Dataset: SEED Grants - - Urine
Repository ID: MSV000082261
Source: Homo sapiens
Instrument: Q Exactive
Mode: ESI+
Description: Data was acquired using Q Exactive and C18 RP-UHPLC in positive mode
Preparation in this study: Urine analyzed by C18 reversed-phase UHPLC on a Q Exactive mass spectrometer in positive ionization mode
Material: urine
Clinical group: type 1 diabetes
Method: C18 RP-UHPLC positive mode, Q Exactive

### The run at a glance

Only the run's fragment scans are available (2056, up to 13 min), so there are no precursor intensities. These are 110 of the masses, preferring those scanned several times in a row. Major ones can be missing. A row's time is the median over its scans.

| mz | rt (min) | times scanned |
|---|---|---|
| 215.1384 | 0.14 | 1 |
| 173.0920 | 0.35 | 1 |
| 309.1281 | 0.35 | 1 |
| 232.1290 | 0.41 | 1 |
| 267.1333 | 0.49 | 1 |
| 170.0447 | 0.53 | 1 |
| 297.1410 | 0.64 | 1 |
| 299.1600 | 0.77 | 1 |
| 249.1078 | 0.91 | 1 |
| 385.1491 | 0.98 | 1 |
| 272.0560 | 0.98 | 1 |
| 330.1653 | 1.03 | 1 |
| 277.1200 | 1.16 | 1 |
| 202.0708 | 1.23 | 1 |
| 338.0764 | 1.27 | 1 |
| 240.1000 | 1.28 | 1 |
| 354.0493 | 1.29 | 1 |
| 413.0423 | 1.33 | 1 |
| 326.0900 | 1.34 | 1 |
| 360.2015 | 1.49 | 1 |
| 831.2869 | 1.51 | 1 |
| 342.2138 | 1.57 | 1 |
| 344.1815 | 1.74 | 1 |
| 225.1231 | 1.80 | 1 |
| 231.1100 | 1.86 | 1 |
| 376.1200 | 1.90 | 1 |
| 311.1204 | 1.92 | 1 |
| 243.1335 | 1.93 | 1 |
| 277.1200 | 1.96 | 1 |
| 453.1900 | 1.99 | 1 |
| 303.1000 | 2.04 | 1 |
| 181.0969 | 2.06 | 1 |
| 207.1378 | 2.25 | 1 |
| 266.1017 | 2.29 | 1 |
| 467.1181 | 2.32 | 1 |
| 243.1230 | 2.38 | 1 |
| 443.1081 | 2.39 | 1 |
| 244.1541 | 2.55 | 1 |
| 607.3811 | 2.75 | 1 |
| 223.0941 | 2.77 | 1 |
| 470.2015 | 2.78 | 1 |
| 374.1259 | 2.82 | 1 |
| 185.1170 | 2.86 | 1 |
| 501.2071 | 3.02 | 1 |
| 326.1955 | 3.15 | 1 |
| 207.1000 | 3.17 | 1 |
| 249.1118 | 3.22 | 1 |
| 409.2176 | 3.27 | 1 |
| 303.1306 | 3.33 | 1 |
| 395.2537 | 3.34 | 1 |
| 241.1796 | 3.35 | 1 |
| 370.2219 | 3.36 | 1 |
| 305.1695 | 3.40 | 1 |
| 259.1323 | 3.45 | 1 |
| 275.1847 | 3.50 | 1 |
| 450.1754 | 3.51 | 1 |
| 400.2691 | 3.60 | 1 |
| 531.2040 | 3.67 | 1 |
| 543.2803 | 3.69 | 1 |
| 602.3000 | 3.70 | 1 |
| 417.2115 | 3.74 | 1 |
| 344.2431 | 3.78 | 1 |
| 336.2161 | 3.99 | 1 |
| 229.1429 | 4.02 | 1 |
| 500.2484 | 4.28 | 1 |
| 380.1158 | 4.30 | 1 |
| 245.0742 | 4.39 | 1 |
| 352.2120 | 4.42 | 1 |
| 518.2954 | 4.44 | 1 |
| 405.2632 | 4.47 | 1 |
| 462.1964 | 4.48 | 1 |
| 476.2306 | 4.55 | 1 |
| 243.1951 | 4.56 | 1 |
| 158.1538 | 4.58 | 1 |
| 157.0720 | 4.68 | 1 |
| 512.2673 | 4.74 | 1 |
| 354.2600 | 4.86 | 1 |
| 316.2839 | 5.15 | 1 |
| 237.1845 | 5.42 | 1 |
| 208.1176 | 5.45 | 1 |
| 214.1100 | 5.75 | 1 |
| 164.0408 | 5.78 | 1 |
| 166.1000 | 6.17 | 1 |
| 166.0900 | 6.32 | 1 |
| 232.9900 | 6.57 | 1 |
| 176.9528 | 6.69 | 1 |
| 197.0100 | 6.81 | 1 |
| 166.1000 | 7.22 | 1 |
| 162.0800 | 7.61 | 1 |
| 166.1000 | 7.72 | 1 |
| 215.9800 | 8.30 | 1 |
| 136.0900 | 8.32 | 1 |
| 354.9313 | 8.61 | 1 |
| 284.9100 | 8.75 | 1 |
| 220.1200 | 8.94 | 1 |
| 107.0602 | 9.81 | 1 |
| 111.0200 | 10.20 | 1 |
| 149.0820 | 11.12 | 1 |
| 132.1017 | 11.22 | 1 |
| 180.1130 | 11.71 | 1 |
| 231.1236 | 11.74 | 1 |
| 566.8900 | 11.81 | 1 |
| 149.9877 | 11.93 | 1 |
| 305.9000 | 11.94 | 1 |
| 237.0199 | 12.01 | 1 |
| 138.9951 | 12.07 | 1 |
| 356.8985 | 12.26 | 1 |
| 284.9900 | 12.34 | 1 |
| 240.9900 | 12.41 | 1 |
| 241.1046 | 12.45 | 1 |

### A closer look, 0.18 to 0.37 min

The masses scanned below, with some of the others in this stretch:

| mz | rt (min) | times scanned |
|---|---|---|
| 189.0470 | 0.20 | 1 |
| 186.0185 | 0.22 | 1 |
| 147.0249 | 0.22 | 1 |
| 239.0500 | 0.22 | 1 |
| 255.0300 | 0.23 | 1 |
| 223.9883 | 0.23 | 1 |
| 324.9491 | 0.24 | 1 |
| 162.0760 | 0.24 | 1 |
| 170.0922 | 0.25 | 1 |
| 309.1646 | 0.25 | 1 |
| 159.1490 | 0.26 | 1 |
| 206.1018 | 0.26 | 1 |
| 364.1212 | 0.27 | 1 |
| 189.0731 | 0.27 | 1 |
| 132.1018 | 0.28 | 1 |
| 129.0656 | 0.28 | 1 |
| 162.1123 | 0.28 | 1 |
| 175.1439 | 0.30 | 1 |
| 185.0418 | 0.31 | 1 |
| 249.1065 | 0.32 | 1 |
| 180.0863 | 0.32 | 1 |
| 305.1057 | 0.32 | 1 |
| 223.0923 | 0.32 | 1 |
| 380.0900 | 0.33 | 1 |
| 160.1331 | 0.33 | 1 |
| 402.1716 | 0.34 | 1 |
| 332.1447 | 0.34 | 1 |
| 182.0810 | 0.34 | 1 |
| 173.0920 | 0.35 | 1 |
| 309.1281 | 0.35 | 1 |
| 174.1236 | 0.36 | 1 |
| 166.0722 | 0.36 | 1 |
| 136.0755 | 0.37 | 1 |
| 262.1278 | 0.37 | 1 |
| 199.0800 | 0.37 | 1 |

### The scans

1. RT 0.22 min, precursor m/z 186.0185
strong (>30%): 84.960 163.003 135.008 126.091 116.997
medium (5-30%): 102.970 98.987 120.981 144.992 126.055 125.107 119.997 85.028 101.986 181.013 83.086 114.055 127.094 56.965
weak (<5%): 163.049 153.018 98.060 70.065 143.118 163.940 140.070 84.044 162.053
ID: Unassigned.

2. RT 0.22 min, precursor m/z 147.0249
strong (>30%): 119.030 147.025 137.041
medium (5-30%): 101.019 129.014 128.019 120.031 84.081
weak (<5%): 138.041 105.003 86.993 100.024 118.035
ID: Reads as magnesium adduct ion (MgC2H7N2O4+). Estimated probability 0.55.

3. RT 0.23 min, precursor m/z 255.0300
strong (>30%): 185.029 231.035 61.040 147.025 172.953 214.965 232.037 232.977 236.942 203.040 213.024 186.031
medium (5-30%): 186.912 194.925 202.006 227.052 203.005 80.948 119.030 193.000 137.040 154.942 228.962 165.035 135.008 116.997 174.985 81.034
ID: Reads as inorganic or metal-containing ion. This scan alone may not settle the call. Estimated probability 0.70.

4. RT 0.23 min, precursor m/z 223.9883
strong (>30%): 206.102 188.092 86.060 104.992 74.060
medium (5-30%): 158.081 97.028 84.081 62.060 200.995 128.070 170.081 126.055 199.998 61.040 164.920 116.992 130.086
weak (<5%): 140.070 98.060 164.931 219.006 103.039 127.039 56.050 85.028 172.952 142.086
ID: Reads as inorganic or metal-containing ion. This scan alone may not settle the call. Estimated probability 0.77.

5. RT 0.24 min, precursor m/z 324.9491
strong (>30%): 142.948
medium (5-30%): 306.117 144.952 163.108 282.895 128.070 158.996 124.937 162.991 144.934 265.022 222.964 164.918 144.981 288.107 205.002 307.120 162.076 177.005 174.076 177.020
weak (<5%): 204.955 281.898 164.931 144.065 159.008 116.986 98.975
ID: No confident match or formula.

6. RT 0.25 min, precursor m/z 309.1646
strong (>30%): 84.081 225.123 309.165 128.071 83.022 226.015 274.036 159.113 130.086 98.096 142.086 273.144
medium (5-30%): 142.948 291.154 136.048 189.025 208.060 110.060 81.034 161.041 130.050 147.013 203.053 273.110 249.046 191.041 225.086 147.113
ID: [M+H]+ of C12H24N2O7; best candidate, uncertain: fructosyl-lysine, NC(CCCCNCC(=O)C(O)C(O)C(O)CO)C(=O)O. Estimated probability 0.66. Class: Carboxylic acids and derivatives.
Assigned peaks:
  309.165 precursor
  291.154 C12H23N2O6+ (loss of H2O)
  273.144 C12H21N2O5+ (loss of 2 H2O)
  225.123 C11H17N2O3+
  225.086 C10H13N2O4+
  159.113 C7H15N2O2+
  147.113 C6H15N2O2+
  142.086 C7H12NO2+
  130.086 C6H12NO2+
  130.050 C5H8NO3+
  128.071 C6H10NO2+
  110.060 C6H8NO+
  98.096 C6H12N+
  84.081 C5H10N+
  81.034 C5H5O+
Possible structures for C12H24N2O7 [M+H]+ (probability):
  0.66 fructosyl-lysine, NC(CCCCNCC(=O)C(O)C(O)C(O)CO)C(=O)O
  0.04 NC(CCCCNCC1(O)OCC(O)C(O)C1O)C(=O)O
  0.04 e-Fructoselysine, NC(CCCCNCC1(O)OC(CO)C(O)C1O)C(=O)O
  0.03 NCCCCC(NCC1(O)OC(CO)C(O)C1O)C(=O)O
  0.23 something else

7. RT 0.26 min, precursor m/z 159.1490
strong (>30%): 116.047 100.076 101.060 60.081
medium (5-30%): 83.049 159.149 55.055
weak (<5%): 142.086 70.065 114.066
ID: Composition C8H19N2O+; not identified further. Much of the strong signal is not assigned to this ion.

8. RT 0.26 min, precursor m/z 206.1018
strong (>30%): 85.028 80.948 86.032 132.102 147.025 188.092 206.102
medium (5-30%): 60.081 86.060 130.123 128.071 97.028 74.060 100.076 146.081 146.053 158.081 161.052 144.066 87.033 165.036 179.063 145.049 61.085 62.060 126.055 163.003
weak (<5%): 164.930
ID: Composition C8H16NO5+; not identified further. Estimated probability 0.99.
Assigned peaks:
  206.102 precursor
  188.092 C8H14NO4+ (loss of H2O)
  158.081 C7H12NO3+ (loss of CH4O2)
  146.081 C6H12NO3+ (loss of C2H4O2)
  145.049 C6H9O4+ (loss of C2H7NO)
  144.066 C6H10NO3+ (loss of C2H6O2)
  132.102 C6H14NO2+ (loss of C2H2O3)
  128.071 C6H10NO2+ (loss of C2H6O3)
  126.055 C6H8NO2+
  100.076 C5H10NO+
  97.028 C5H5O2+
  86.060 C4H8NO+
  85.028 C4H5O2+
  74.060 C3H8NO+
  62.060 C2H8NO+
  60.081 C3H10N+

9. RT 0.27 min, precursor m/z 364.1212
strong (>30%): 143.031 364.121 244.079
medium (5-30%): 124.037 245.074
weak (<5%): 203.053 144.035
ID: C12H23NNaO10+; most likely C12H23NO10 as [M+Na]+. No structure assigned. Estimated probability 0.99.
Assigned peaks:
  364.121 precursor
  244.079 C8H15NNaO6+
  143.031 C4H8NaO4+
  124.037 C4H7NNaO2+

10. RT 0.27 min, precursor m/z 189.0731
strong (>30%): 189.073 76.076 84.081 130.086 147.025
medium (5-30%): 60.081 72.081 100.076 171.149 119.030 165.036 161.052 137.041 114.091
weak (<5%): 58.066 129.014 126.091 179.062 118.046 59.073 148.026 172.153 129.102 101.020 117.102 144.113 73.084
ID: Fragments with one fitting formula: 84.081 C5H10N+.

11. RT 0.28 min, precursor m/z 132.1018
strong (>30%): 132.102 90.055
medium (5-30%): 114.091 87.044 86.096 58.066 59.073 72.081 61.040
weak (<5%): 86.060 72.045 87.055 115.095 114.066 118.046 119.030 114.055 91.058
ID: Composition C6H14NO2+; not identified further. Estimated probability 1.00.
Assigned peaks:
  132.102 precursor
  114.091 C6H12NO+ (loss of H2O)
  90.055 C3H8NO2+ (loss of C3H6)
  87.044 C4H7O2+ (loss of C2H7N)
  86.096 C5H12N+ (loss of CH2O2)
  86.060 C4H8NO+ (loss of C2H6O)
  72.081 C4H10N+ (loss of C2H4O2)
  72.045 C3H6NO+ (loss of C3H8O)
  58.066 C3H8N+ (loss of C3H6O2)

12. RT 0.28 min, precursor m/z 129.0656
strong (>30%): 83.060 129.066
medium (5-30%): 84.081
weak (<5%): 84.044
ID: Composition C5H9N2O2+; not identified further. Estimated probability 1.00. Class: Carboxylic acids and derivatives.
Assigned peaks:
  129.066 precursor
  83.060 C4H7N2+ (loss of CH2O2)

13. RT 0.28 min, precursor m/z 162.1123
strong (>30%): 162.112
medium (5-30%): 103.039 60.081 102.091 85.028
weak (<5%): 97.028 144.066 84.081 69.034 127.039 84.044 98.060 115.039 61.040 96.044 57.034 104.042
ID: Composition C7H16NO3+; not identified further. Estimated probability 1.00.
Assigned peaks:
  162.112 precursor
  103.039 C4H7O3+ (loss of C3H9N)
  102.091 C5H12NO+ (loss of C2H4O2)
  85.028 C4H5O2+
  84.081 C5H10N+ (loss of C2H6O3)
  69.034 C4H5O+
  60.081 C3H10N+

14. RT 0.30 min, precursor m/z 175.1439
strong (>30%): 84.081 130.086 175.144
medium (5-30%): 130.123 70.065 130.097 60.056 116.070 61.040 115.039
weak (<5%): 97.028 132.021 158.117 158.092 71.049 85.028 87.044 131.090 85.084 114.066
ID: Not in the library, but it fragments like N-Methyllysine (CNCCCCC(N)C(=O)O) offset by +14.0157 = +CH2. Ion C8H19N2O2+, neutral C8H18N2O2. The link is tentative.
Assigned peaks:
  175.144 precursor
  158.117 C8H16NO2+ (loss of NH3)
  130.123 C7H16NO+ (loss of CH3NO)
  130.086 C6H12NO2+ (loss of C2H7N)
  84.081 C5H10N+ (loss of C3H9NO2)
  70.065 C4H8N+

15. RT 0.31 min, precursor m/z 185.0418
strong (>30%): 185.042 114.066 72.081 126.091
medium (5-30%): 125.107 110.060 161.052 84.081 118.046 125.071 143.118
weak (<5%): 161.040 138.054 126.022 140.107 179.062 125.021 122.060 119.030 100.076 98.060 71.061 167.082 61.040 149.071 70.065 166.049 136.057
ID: Fragments with one fitting formula: 114.066 C4H8N3O+.

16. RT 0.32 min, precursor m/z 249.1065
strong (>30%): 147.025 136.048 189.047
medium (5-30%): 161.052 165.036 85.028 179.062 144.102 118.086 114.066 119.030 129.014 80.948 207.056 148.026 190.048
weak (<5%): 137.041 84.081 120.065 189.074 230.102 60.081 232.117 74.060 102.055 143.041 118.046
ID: Tentative composition C8H14N6NaO2+. Much of the strong signal is not assigned to this ion.

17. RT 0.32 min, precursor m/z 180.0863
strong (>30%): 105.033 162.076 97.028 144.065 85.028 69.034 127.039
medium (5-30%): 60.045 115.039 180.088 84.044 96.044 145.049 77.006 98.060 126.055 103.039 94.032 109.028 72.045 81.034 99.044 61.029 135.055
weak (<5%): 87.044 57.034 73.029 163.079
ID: Composition C6H14NO5+; not identified further. Estimated probability 1.00.
Assigned peaks:
  180.088 precursor
  162.076 C6H12NO4+ (loss of H2O)
  145.049 C6H9O4+ (loss of H2O + NH3)
  144.065 C6H10NO3+ (loss of 2 H2O)
  127.039 C6H7O3+ (loss of 2 H2O + NH3)
  126.055 C6H8NO2+ (loss of 3 H2O)
  115.039 C5H7O3+
  109.028 C6H5O2+
  103.039 C4H7O3+ (loss of C2H7NO2)
  99.044 C5H7O2+
  98.060 C5H8NO+
  97.028 C5H5O2+
  96.044 C5H6NO+
  87.044 C4H7O2+ (loss of C2H7NO3)
  85.028 C4H5O2+
  84.044 C4H6NO+
  81.034 C5H5O+
  73.029 C3H5O2+
  72.045 C3H6NO+
  69.034 C4H5O+
  61.029 C2H5O2+
  60.045 C2H6NO+
  57.034 C3H5O+

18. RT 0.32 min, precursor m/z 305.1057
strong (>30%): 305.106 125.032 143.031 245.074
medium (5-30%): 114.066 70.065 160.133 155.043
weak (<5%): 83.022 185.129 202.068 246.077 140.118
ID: Fragments with one fitting formula: 114.066 C4H8N3O+, 70.065 C4H8N+.

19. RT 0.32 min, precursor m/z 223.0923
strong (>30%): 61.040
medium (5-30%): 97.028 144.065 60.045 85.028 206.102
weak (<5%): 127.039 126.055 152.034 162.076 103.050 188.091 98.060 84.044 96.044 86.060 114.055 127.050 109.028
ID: C7H15N2O6+; most likely C7H14N2O6 as [M+H]+. No structure assigned. Estimated probability 1.00.
Assigned peaks:
  144.065 C6H10NO3+ (loss of CH5NO3)
  127.039 C6H7O3+
  97.028 C5H5O2+
  85.028 C4H5O2+
  60.045 C2H6NO+
Possible structures for C7H14N2O6 [M+H]+ (probability):
  0.50 NC(=O)NC1OC(CO)C(O)C(O)C1O
  0.04 NC(=O)NC1OC(C(O)CO)C(O)C1O (in silico)
  0.46 something else

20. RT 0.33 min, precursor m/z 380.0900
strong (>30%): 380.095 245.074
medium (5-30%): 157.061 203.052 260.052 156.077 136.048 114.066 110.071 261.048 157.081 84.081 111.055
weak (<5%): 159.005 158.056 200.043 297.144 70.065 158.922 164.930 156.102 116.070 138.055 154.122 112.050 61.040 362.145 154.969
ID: Fragments with one fitting formula: 157.061 C6H9N2O3+, 156.077 C6H10N3O2+, 114.066 C4H8N3O+, 111.055 C5H7N2O+, 110.071 C5H8N3+, 84.081 C5H10N+, 70.065 C4H8N+.

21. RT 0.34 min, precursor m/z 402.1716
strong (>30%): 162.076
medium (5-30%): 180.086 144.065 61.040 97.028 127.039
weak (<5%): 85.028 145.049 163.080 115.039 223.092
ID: C13H28N3O11+; most likely C13H24N2O11 as [M+NH4]+. No structure assigned. Estimated probability 0.85.
Assigned peaks:
  180.086 C6H14NO5+
  162.076 C6H12NO4+
  144.065 C6H10NO3+
  127.039 C6H7O3+
  97.028 C5H5O2+
  85.028 C4H5O2+
Possible structures for C13H24N2O11 [M+NH4]+ (probability):
  0.16 NC(=O)NC1OC(CO)C(OC2OC(CO)C(O)C(O)C2O)C(O)C1O
  0.07 1,3-bis[3,4,5-trihydroxy-6-(hydroxymethyl)oxan-2-yl]urea, O=C(NC1OC(CO)C(O)C(O)C1O)NC1OC(CO)C(O)C(O)C1O
  0.77 something else

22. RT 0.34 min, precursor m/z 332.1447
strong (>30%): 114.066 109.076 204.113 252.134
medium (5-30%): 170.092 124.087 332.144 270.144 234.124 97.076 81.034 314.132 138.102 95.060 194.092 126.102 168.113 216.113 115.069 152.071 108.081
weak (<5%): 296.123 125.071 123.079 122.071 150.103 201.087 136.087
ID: C13H22N3O7+; most likely C13H21N3O7 as [M+H]+. No structure assigned. Estimated probability 0.99.
Assigned peaks:
  332.144 precursor
  296.123 C13H18N3O5+ (loss of 2 H2O)
  270.144 C12H20N3O4+ (loss of CH2O3)
  252.134 C12H18N3O3+ (loss of CH4O4)
  234.124 C12H16N3O2+
  216.113 C12H14N3O+
  204.113 C11H14N3O+
  194.092 C9H12N3O2+
  170.092 C7H12N3O2+
  168.113 C8H14N3O+
  152.071 C8H10NO2+
  138.102 C7H12N3+
  126.102 C6H12N3+
  125.071 C6H9N2O+
  124.087 C6H10N3+
  114.066 C4H8N3O+
  109.076 C6H9N2+
  108.081 C7H10N+
  97.076 C5H9N2+
  95.060 C5H7N2+
  81.034 C5H5O+
Possible structures for C13H21N3O7 [M+H]+ (probability):
  0.07 Cn1cnc(CC(NCC2(O)OC(CO)C(O)C2O)C(=O)O)c1 (in silico)
  0.04 Cn1cnc(CC(NCC(=O)C(O)C(O)C(O)CO)C(=O)O)c1 (in silico)
  0.89 something else

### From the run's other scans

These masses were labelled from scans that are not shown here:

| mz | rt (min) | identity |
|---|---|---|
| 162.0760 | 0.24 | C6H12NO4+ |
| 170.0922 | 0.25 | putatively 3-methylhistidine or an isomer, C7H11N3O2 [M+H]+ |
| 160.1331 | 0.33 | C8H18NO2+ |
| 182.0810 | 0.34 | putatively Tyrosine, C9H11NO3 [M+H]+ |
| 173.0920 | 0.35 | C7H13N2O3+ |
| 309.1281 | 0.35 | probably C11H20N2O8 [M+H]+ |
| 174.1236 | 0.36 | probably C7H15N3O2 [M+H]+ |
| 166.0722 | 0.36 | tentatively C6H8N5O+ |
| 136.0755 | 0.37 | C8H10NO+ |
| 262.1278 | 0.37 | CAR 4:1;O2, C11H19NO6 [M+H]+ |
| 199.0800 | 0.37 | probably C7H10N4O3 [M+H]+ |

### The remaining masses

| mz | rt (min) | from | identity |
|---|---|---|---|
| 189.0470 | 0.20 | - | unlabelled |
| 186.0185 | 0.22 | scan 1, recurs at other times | unlabelled (perhaps background, or a peak's tail) |
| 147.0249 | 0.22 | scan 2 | probably a magnesium adduct ion |
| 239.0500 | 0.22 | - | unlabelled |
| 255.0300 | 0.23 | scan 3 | probably an inorganic or metal-containing ion |
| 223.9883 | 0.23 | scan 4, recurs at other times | probably an inorganic or metal-containing ion (perhaps background, or a peak's tail) |
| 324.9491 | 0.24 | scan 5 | unlabelled |
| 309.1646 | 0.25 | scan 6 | tentatively fructosyl-lysine, C12H24N2O7 [M+H]+ |
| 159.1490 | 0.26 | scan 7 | probably C8H19N2O+ (the spectrum may be mixed) |
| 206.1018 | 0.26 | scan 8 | C8H16NO5+ |
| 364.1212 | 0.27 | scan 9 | probably C12H23NO10 [M+Na]+ |
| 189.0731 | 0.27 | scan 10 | unlabelled |
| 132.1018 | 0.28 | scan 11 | C6H14NO2+ |
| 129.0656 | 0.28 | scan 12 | C5H9N2O2+ |
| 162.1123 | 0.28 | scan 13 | C7H16NO3+ |
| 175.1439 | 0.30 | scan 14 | C8H19N2O2+ |
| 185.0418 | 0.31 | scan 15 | unlabelled |
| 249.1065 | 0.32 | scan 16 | tentatively C8H14N6NaO2+ (the spectrum may be mixed) |
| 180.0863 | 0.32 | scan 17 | C6H14NO5+ |
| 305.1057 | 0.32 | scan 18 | unlabelled |
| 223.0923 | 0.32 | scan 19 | probably C7H14N2O6 [M+H]+ |
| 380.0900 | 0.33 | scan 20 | unlabelled |
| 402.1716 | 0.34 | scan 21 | probably C13H24N2O11 [M+NH4]+ |
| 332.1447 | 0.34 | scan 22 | probably C13H21N3O7 [M+H]+ |